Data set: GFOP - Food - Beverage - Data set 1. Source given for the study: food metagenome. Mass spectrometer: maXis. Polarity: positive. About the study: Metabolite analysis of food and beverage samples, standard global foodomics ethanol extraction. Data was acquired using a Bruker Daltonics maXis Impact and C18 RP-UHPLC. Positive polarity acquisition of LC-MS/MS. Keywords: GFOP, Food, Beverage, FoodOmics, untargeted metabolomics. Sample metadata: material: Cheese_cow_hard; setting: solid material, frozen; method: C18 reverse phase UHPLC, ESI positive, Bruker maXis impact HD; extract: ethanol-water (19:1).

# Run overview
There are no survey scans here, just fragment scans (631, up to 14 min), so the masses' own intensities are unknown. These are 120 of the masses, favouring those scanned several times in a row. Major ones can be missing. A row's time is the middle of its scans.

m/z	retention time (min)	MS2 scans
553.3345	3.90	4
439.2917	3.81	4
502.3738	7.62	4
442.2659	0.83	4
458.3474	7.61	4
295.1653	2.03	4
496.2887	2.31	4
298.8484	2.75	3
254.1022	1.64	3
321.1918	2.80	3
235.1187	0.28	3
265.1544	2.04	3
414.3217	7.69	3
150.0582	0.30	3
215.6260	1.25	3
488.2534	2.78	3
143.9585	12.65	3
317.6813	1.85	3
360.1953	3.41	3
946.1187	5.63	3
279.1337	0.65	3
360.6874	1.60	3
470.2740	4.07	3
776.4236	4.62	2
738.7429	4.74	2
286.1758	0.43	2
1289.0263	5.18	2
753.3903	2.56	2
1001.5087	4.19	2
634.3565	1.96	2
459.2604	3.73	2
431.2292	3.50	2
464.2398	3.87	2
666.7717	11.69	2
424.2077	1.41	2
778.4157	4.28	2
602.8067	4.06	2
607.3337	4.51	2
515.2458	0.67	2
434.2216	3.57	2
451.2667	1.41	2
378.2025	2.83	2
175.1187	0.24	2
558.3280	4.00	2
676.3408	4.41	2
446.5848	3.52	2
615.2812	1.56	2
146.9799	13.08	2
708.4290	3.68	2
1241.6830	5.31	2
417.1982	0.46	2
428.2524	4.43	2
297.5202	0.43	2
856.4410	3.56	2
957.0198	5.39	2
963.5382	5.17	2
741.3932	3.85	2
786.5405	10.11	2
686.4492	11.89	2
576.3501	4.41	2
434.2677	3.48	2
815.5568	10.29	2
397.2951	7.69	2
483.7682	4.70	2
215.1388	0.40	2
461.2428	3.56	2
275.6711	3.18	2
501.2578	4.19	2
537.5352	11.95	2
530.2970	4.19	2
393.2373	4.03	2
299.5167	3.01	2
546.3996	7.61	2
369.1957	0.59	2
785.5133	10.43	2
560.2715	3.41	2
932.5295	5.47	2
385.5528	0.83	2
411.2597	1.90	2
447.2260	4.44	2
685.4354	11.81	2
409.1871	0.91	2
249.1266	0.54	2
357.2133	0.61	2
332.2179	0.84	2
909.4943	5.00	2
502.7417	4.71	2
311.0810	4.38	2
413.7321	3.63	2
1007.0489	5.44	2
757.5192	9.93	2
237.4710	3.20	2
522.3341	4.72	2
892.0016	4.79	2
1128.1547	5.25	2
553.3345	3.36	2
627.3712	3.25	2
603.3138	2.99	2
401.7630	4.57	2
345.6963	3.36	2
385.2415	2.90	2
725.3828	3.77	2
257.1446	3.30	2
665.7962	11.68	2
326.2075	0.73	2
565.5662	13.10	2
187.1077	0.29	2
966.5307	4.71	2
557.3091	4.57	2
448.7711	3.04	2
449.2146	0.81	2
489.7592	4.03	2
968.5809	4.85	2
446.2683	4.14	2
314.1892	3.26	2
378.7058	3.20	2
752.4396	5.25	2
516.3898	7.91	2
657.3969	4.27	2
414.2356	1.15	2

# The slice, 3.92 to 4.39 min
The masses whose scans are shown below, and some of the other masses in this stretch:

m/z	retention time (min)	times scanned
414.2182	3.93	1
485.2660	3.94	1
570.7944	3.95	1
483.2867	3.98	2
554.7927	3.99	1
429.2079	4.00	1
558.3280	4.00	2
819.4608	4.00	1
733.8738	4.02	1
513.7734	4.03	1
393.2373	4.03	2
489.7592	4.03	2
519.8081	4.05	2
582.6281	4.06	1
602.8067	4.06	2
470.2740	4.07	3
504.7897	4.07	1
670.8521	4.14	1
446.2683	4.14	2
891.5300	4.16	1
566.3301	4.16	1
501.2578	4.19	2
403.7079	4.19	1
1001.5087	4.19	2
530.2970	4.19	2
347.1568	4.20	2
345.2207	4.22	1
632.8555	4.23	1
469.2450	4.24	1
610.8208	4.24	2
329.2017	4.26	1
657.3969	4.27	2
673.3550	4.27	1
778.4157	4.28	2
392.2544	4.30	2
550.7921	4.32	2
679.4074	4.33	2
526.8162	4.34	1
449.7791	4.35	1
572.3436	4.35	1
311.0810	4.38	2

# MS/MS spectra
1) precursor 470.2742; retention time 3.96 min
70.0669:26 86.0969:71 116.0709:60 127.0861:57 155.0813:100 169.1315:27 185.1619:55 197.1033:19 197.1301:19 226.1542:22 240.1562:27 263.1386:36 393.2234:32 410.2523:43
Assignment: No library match. Formula: undetermined. Precursor loses C2H4O2 to 410.2523. Low-mass fragments fit 155.0813 C7H11N2O2+, 116.0709 C5H10NO2+, 86.0969 C5H12N+. Commonly read as 86.0969 (leucine or isoleucine immonium), though other structures fit.

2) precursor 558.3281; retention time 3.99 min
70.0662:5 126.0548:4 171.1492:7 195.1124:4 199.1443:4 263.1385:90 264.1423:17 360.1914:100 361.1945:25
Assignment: Likely CC(C)C(N)C(=O)NC(C(=O)N1CCCC1C(=O)N1CCCC1C(=O)NC(Cc1ccccc1)C(=O)O)C(C)C or a close isomer (C29H43N5O6, [M+H]+).

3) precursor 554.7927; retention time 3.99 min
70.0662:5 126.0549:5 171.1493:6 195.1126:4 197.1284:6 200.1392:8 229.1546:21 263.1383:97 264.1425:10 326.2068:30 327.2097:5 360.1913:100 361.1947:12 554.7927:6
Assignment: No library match. Formula: undetermined. Low-mass fragments fit 171.1493 C9H19N2O+, 126.0549 C6H8NO2+.

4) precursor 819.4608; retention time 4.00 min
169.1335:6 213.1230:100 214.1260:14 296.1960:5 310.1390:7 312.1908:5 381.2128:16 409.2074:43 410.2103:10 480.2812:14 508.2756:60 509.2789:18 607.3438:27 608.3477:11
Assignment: Ion formula probably C39H63N8O11+.

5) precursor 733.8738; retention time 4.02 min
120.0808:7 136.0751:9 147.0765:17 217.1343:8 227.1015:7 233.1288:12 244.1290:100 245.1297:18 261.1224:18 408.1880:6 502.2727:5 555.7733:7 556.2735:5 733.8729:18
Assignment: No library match. Formula: undetermined. Low-mass fragments fit 147.0765 C5H11N2O3+, 120.0808 C8H10N+.

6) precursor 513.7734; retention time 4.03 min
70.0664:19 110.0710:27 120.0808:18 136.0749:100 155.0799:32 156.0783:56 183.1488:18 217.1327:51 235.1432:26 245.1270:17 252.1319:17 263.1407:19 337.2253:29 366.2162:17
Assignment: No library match. Formula: undetermined. Low-mass fragments fit 120.0808 C8H10N+, 110.0710 C5H8N3+. Commonly read as 120.0808 (phenylalanine immonium), 110.0710 (histidine immonium), though other structures fit.

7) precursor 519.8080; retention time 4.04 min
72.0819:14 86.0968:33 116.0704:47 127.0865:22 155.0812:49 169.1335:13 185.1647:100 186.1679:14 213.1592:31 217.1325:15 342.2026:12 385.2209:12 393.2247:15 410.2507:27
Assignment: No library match. Formula: undetermined. Low-mass fragments fit 169.1335 C9H17N2O+, 155.0812 C7H11N2O2+, 127.0865 C6H11N2O+, 116.0704 C5H10NO2+, 86.0968 C5H12N+. Commonly read as 86.0968 (leucine or isoleucine immonium), though other structures fit.

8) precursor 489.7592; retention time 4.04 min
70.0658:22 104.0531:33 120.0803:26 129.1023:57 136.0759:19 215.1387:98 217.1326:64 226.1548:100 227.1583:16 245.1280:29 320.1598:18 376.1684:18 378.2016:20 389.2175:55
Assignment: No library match. Formula: undetermined. Low-mass fragments fit 136.0759 C8H10NO+, 129.1023 C6H13N2O+, 120.0803 C8H10N+. Commonly read as 136.0759 (tyrosine immonium), 120.0803 (phenylalanine immonium), though other structures fit.

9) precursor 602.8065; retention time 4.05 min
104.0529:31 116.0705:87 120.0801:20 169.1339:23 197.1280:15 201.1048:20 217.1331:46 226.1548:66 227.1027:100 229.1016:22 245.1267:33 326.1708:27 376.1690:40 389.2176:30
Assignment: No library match. Formula: undetermined. Low-mass fragments fit 169.1339 C9H17N2O+, 116.0705 C5H10NO2+.

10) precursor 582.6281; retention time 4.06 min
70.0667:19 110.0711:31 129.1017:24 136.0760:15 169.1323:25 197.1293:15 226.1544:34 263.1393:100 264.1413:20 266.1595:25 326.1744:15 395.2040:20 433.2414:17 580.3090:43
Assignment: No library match. Formula: undetermined. Low-mass fragments fit 136.0760 C8H10NO+, 110.0711 C5H8N3+. Commonly read as 110.0711 (histidine immonium), though other structures fit.

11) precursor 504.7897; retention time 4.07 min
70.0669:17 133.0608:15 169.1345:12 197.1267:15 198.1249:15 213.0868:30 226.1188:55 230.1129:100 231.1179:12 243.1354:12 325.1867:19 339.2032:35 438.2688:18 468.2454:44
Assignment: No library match. Formula: undetermined.

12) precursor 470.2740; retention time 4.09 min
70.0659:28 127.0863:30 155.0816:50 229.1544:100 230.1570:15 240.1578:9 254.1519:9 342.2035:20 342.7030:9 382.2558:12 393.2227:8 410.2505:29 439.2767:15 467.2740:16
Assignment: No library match. Formula: undetermined. Low-mass fragments fit 155.0816 C7H11N2O2+, 127.0863 C6H11N2O+.

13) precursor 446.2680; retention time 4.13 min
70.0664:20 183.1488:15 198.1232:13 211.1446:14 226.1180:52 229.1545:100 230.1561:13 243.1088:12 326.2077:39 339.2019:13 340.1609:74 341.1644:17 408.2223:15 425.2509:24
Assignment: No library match. Formula: undetermined.

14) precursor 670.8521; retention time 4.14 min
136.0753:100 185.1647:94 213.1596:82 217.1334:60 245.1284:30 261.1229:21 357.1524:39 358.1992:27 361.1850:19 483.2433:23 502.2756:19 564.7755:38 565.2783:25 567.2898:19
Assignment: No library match. Formula: undetermined. Low-mass fragments fit 136.0753 C8H10NO+. Commonly read as 136.0753 (tyrosine immonium), though other structures fit.

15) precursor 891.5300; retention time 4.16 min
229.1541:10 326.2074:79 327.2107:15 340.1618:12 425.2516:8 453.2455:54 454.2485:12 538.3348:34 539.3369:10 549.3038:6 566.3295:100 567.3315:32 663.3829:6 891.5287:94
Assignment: Peaks explained: 326.2074 C16H28N3O4+, 229.1541 C11H21N2O3+. [M+H]+ of C42H70N10O11; a weak lead is CCC(C)C(NC(=O)C(CC(N)=O)NC(=O)C(CCC(N)=O)NC(=O)C1CCCN1C(=O)C(N)CC(C)C)C(=O)N1CCCC1C(=O)N1CCCC1C(=O)NC(CC(C)C)C(=O)O or something close to it.
Possible structures for C42H70N10O11 [M+H]+ (probability):
CCC(C)C(NC(=O)C(CC(N)=O)NC(=O)C(CCC(N)=O)NC(=O)C1CCCN1C(=O)C(N)CC(C)C)C(=O)N1CCCC1C(=O)N1CCCC1C(=O)NC(CC(C)C)C(=O)O, p=0.13
none of these, p=0.87

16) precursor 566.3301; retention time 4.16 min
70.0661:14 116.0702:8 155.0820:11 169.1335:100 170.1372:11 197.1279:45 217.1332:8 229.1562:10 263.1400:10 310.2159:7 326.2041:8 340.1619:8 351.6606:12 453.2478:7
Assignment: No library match. Formula: undetermined. Low-mass fragments fit 169.1335 C9H17N2O+, 155.0820 C7H11N2O2+, 116.0702 C5H10NO2+.

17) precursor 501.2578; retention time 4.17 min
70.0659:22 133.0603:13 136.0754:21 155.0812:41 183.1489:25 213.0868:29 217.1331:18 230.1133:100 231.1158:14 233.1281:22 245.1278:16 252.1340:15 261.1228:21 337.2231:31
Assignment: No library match. Formula: undetermined. Low-mass fragments fit 155.0812 C7H11N2O2+, 136.0754 C8H10NO+. Commonly read as 136.0754 (tyrosine immonium), though other structures fit.

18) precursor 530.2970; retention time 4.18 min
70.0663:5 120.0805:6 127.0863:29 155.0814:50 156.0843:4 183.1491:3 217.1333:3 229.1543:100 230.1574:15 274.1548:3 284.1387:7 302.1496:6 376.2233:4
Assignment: Fragments: 229.1543 C11H21N2O3+, 155.0814 C7H11N2O2+, 127.0863 C6H11N2O+. Ion C27H40N5O6+, likely [M+H]+ of C27H39N5O6; structure open.
Possible structures for C27H39N5O6 [M+H]+ (probability):
CCC(C)C(NC(=O)C1CCCN1C(=O)C(Cc1ccccc1)NC(=O)C1CCCN1C(=O)CN)C(=O)O, p=0.49
CC(C)CC(NC(=O)C1CCCN1C(=O)C(Cc1ccccc1)NC(=O)C1CCCN1C(=O)CN)C(=O)O, p=0.21
none of these, p=0.30

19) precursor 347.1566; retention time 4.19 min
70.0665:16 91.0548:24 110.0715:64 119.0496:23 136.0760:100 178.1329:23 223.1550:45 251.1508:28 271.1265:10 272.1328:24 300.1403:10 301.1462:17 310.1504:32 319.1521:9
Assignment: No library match. Formula: undetermined. Low-mass fragments fit 136.0760 C8H10NO+, 110.0715 C5H8N3+, 91.0548 C7H7+. Commonly read as 136.0760 (tyrosine immonium), 110.0715 (histidine immonium), 91.0548 (benzyl or tropylium), though other structures fit.

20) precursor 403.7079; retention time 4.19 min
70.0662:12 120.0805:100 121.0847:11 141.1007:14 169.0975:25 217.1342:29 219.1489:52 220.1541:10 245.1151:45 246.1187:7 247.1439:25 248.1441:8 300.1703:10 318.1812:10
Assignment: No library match. Formula: undetermined. Low-mass fragments fit 169.0975 C8H13N2O2+, 120.0805 C8H10N+. Commonly read as 120.0805 (phenylalanine immonium), though other structures fit.

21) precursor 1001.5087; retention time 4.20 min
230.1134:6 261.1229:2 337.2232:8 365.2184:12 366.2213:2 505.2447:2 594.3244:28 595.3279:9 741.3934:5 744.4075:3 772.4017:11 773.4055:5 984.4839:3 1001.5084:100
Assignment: [M+H]+ of C50H68N10O12; a weak lead is CCC(C)C(NC(=O)C1CCCN1C(=O)CNC(=O)C1CCCN1C(=O)C(Cc1ccccc1)NC(=O)C1CCCN1C(=O)C(N)Cc1ccc(O)cc1)C(=O)N1CCCC1C(=O)NC(CC(N)=O)C(=O)O or something close to it. Class: Carboxylic acids and derivatives.
Possible structures for C50H68N10O12 [M+H]+ (probability):
CCC(C)C(NC(=O)C1CCCN1C(=O)CNC(=O)C1CCCN1C(=O)C(Cc1ccccc1)NC(=O)C1CCCN1C(=O)C(N)Cc1ccc(O)cc1)C(=O)N1CCCC1C(=O)NC(CC(N)=O)C(=O)O, p=0.26
none of these, p=0.74

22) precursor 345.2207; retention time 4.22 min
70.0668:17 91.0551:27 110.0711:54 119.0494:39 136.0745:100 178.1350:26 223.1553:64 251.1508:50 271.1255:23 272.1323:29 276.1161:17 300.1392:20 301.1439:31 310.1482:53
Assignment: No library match. Formula: undetermined. Low-mass fragments fit 110.0711 C5H8N3+. Commonly read as 110.0711 (histidine immonium), though other structures fit.

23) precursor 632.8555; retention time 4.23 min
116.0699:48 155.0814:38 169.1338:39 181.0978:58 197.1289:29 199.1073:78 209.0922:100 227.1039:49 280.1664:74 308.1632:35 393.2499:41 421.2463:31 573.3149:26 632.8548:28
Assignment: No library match. Formula: undetermined. Low-mass fragments fit 169.1338 C9H17N2O+, 155.0814 C7H11N2O2+.

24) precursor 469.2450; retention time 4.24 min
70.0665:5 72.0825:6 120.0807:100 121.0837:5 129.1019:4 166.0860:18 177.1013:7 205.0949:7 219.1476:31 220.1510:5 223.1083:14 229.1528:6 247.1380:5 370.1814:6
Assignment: Ion C25H33N4O5+, likely [M+H]+ of C25H32N4O5; structure open. Class: Polypeptides. A better scan would help confirm this.

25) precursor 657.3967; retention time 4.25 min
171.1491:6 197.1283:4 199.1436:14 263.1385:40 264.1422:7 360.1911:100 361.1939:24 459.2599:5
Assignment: Likely CC(C)C(N)C(=O)NC(C(=O)NC(C(=O)N1CCCC1C(=O)N1CCCC1C(=O)NC(Cc1ccccc1)C(=O)O)C(C)C)C(C)C or a close isomer (C34H52N6O7, [M+H]+).

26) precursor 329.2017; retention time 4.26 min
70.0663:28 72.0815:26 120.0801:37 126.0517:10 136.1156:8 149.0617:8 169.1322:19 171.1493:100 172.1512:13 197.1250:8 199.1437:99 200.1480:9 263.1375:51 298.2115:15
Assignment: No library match. Formula: undetermined. Low-mass fragments fit 171.1493 C9H19N2O+, 120.0801 C8H10N+. Commonly read as 120.0801 (phenylalanine immonium), though other structures fit.

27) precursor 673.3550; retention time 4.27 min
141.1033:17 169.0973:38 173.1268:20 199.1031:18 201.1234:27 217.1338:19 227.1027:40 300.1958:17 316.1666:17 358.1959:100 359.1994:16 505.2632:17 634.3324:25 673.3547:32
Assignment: Fragments: 227.1027 C10H15N2O4+, 169.0973 C8H13N2O2+. Ion formula probably C33H49N6O9+.

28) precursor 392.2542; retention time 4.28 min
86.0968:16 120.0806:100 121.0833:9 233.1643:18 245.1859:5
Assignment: [M+H]+ of C21H33N3O4; a weak lead is Phe-Leu-Ile, CCC(C)C(NC(=O)C(CC(C)C)NC(=O)C(N)Cc1ccccc1)C(=O)O or something close to it. Class: Polypeptides.

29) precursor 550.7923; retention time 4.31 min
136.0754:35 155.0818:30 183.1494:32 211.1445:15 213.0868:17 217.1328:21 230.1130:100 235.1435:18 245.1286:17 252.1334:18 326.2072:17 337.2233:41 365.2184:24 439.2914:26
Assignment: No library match. Formula: undetermined. Low-mass fragments fit 155.0818 C7H11N2O2+, 136.0754 C8H10NO+. Commonly read as 136.0754 (tyrosine immonium), though other structures fit.

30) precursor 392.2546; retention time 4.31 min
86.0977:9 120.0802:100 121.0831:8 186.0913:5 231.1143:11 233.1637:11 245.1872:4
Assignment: Fragment formulas: 186.0913 C12H12NO+, 120.0802 C8H10N+. [M+H]+ of C21H33N3O4; a weak lead is Phe-Leu-Ile, CCC(C)C(NC(=O)C(CC(C)C)NC(=O)C(N)Cc1ccccc1)C(=O)O or something close to it. Class: Polypeptides.

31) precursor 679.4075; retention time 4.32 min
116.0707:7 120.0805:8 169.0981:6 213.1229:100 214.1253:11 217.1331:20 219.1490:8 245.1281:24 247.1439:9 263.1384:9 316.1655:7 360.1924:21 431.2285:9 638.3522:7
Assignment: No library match. Formula: undetermined. Low-mass fragments fit 120.0805 C8H10N+, 116.0707 C5H10NO2+.

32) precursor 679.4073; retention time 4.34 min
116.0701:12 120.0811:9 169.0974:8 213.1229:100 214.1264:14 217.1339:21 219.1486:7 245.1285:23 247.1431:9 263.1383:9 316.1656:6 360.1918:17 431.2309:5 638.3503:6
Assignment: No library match. Formula: undetermined. Low-mass fragments fit 169.0974 C8H13N2O2+, 120.0811 C8H10N+, 116.0701 C5H10NO2+.

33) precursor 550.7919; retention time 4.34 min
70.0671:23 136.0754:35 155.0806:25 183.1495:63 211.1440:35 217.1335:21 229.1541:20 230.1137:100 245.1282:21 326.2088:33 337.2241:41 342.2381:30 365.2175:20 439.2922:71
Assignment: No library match. Formula: undetermined. Low-mass fragments fit 136.0754 C8H10NO+. Commonly read as 136.0754 (tyrosine immonium), though other structures fit.

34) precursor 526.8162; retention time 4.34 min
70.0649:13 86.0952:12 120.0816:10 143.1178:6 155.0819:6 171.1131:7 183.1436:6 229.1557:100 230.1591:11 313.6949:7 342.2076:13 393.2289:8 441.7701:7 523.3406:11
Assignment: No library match. Formula: undetermined. Low-mass fragments fit 171.1131 C8H15N2O2+, 155.0819 C7H11N2O2+, 143.1178 C7H15N2O+, 70.0649 C4H8N+.

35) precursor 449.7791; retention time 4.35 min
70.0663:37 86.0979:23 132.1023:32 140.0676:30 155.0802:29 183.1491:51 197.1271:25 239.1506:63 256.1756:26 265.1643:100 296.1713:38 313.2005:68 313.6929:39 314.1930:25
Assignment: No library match. Formula: undetermined. Low-mass fragments fit 132.1023 C6H14NO2+.

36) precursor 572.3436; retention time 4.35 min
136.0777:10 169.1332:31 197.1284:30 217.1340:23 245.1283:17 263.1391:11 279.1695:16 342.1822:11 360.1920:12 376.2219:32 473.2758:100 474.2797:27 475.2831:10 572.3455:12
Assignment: Fragment formulas: 473.2758 C25H37N4O5+, 376.2219 C20H30N3O4+, 197.1284 C10H17N2O2+, 169.1332 C9H17N2O+. [M+H]+ of C30H45N5O6; a weak lead is CC(C)CC(NC(=O)C(Cc1ccccc1)NC(=O)C1CCCN1C(=O)C1CCCN1C(=O)C(N)C(C)C)C(=O)O or something close to it. Class: Polypeptides.

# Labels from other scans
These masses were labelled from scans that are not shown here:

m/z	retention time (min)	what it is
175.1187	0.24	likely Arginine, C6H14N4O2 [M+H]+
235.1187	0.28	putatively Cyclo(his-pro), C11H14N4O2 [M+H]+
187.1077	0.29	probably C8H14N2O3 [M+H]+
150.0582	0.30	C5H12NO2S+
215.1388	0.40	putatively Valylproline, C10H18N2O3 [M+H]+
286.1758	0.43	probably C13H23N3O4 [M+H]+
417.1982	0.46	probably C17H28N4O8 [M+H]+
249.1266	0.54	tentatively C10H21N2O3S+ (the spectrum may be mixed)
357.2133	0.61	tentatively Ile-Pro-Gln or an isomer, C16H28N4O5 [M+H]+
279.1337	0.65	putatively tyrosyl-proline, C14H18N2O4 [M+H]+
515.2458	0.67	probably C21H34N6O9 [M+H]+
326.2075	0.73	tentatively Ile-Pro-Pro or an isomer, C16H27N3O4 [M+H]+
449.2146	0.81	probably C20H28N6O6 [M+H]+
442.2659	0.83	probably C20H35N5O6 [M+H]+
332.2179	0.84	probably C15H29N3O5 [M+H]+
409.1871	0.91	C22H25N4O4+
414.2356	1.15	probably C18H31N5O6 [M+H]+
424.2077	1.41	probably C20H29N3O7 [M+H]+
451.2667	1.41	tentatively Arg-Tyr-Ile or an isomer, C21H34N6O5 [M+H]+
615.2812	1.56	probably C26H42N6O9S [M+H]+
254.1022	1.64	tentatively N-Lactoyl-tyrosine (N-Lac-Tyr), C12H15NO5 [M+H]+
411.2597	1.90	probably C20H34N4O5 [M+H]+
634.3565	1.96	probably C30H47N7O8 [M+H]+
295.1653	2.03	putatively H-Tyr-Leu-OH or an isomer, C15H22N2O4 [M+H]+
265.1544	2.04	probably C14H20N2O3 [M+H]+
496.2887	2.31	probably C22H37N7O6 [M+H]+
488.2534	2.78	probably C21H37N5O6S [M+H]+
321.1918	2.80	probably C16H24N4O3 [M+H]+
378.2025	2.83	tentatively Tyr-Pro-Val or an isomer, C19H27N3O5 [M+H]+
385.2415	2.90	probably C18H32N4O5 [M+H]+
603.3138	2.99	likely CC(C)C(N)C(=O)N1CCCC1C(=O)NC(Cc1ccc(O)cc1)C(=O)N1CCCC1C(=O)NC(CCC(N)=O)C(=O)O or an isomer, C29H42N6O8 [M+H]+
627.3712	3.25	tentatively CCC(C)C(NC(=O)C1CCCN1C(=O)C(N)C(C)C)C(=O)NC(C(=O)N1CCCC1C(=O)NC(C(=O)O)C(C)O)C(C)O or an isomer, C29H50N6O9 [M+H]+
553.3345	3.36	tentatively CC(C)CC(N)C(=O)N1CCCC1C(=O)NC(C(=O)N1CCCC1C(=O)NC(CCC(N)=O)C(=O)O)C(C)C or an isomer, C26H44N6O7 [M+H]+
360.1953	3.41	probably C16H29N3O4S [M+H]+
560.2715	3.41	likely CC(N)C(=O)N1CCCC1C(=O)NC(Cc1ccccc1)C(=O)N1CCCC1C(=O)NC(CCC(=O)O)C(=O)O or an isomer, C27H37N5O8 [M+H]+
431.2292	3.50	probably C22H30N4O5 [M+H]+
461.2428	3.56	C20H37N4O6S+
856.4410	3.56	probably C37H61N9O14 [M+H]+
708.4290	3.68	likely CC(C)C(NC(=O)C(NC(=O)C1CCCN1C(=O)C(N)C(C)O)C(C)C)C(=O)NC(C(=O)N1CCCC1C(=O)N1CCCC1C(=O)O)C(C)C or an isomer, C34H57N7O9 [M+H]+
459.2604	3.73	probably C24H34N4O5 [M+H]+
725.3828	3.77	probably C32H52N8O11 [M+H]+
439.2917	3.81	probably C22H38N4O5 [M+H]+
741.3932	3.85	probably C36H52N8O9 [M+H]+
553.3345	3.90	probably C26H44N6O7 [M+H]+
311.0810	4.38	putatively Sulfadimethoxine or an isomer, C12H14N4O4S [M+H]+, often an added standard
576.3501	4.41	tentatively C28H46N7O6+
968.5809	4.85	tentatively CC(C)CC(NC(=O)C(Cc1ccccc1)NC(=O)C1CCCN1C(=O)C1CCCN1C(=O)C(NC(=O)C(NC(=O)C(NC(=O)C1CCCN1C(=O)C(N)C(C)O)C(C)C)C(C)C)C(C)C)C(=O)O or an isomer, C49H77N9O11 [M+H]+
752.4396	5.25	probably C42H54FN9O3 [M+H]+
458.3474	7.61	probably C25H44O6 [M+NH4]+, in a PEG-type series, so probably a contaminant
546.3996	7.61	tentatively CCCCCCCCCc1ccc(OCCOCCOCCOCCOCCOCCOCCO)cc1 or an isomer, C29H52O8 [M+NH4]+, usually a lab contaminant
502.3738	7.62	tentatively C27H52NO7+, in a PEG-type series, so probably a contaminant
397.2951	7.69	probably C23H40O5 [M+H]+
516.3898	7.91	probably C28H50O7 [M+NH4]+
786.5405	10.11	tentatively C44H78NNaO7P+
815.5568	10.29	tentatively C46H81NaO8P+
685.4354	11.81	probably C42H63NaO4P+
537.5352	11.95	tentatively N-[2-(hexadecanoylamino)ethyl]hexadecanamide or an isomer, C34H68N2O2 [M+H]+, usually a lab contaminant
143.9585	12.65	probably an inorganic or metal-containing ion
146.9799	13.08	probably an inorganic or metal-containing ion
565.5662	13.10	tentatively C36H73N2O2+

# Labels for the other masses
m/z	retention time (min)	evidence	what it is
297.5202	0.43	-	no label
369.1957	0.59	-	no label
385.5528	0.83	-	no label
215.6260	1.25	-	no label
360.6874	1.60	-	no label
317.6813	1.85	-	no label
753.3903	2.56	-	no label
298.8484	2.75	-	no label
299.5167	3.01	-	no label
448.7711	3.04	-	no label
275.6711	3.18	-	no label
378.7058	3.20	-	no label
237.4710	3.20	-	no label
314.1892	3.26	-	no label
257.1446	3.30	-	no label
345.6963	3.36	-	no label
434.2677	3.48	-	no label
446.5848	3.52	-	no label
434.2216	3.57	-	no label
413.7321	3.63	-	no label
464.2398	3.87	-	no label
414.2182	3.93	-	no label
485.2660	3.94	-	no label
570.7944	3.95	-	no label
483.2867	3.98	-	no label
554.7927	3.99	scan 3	no label
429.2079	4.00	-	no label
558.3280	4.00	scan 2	likely CC(C)C(N)C(=O)NC(C(=O)N1CCCC1C(=O)N1CCCC1C(=O)NC(Cc1ccccc1)C(=O)O)C(C)C or an isomer, C29H43N5O6 [M+H]+
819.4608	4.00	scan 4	tentatively C39H63N8O11+
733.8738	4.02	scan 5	no label
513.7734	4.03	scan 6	no label
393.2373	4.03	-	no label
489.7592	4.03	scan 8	no label
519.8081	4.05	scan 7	no label
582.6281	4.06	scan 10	no label
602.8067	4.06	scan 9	no label
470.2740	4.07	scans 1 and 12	no label
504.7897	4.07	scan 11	no label
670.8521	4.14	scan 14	no label
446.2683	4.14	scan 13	no label
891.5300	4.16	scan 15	tentatively CCC(C)C(NC(=O)C(CC(N)=O)NC(=O)C(CCC(N)=O)NC(=O)C1CCCN1C(=O)C(N)CC(C)C)C(=O)N1CCCC1C(=O)N1CCCC1C(=O)NC(CC(C)C)C(=O)O or an isomer, C42H70N10O11 [M+H]+
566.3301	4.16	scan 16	no label
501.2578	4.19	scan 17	no label
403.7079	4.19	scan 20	no label
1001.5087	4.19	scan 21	tentatively CCC(C)C(NC(=O)C1CCCN1C(=O)CNC(=O)C1CCCN1C(=O)C(Cc1ccccc1)NC(=O)C1CCCN1C(=O)C(N)Cc1ccc(O)cc1)C(=O)N1CCCC1C(=O)NC(CC(N)=O)C(=O)O or an isomer, C50H68N10O12 [M+H]+
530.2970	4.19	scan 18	probably C27H39N5O6 [M+H]+
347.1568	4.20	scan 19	no label
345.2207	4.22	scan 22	no label
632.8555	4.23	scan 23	no label
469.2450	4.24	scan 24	probably C25H32N4O5 [M+H]+
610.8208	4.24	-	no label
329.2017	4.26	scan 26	no label
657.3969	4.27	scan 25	likely CC(C)C(N)C(=O)NC(C(=O)NC(C(=O)N1CCCC1C(=O)N1CCCC1C(=O)NC(Cc1ccccc1)C(=O)O)C(C)C)C(C)C or an isomer, C34H52N6O7 [M+H]+
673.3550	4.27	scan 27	tentatively C33H49N6O9+
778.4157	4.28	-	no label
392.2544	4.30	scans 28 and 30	tentatively Phe-Leu-Ile or an isomer, C21H33N3O4 [M+H]+
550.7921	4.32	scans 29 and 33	no label
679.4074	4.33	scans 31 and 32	no label
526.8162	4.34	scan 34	no label
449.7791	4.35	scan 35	no label
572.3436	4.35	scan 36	tentatively CC(C)CC(NC(=O)C(Cc1ccccc1)NC(=O)C1CCCN1C(=O)C1CCCN1C(=O)C(N)C(C)C)C(=O)O or an isomer, C30H45N5O6 [M+H]+
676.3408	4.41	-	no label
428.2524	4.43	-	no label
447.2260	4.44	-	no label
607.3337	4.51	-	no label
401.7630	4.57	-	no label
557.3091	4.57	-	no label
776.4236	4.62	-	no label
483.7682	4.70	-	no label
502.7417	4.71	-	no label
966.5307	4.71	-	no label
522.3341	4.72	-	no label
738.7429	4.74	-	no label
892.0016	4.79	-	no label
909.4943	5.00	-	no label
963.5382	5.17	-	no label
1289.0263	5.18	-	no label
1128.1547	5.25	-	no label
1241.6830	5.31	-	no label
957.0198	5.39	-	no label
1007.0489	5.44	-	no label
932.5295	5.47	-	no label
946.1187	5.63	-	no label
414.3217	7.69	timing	probably [M+NH4]+ of the molecule that gives 397.2951 (C23H40O5)
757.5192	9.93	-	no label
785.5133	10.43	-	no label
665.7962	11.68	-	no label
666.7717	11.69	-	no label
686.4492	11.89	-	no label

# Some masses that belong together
- At 7.69 min, 2 masses probably come from one molecule, C23H40O5: 397.2951 [M+H]+ and 414.3217 [M+NH4]+.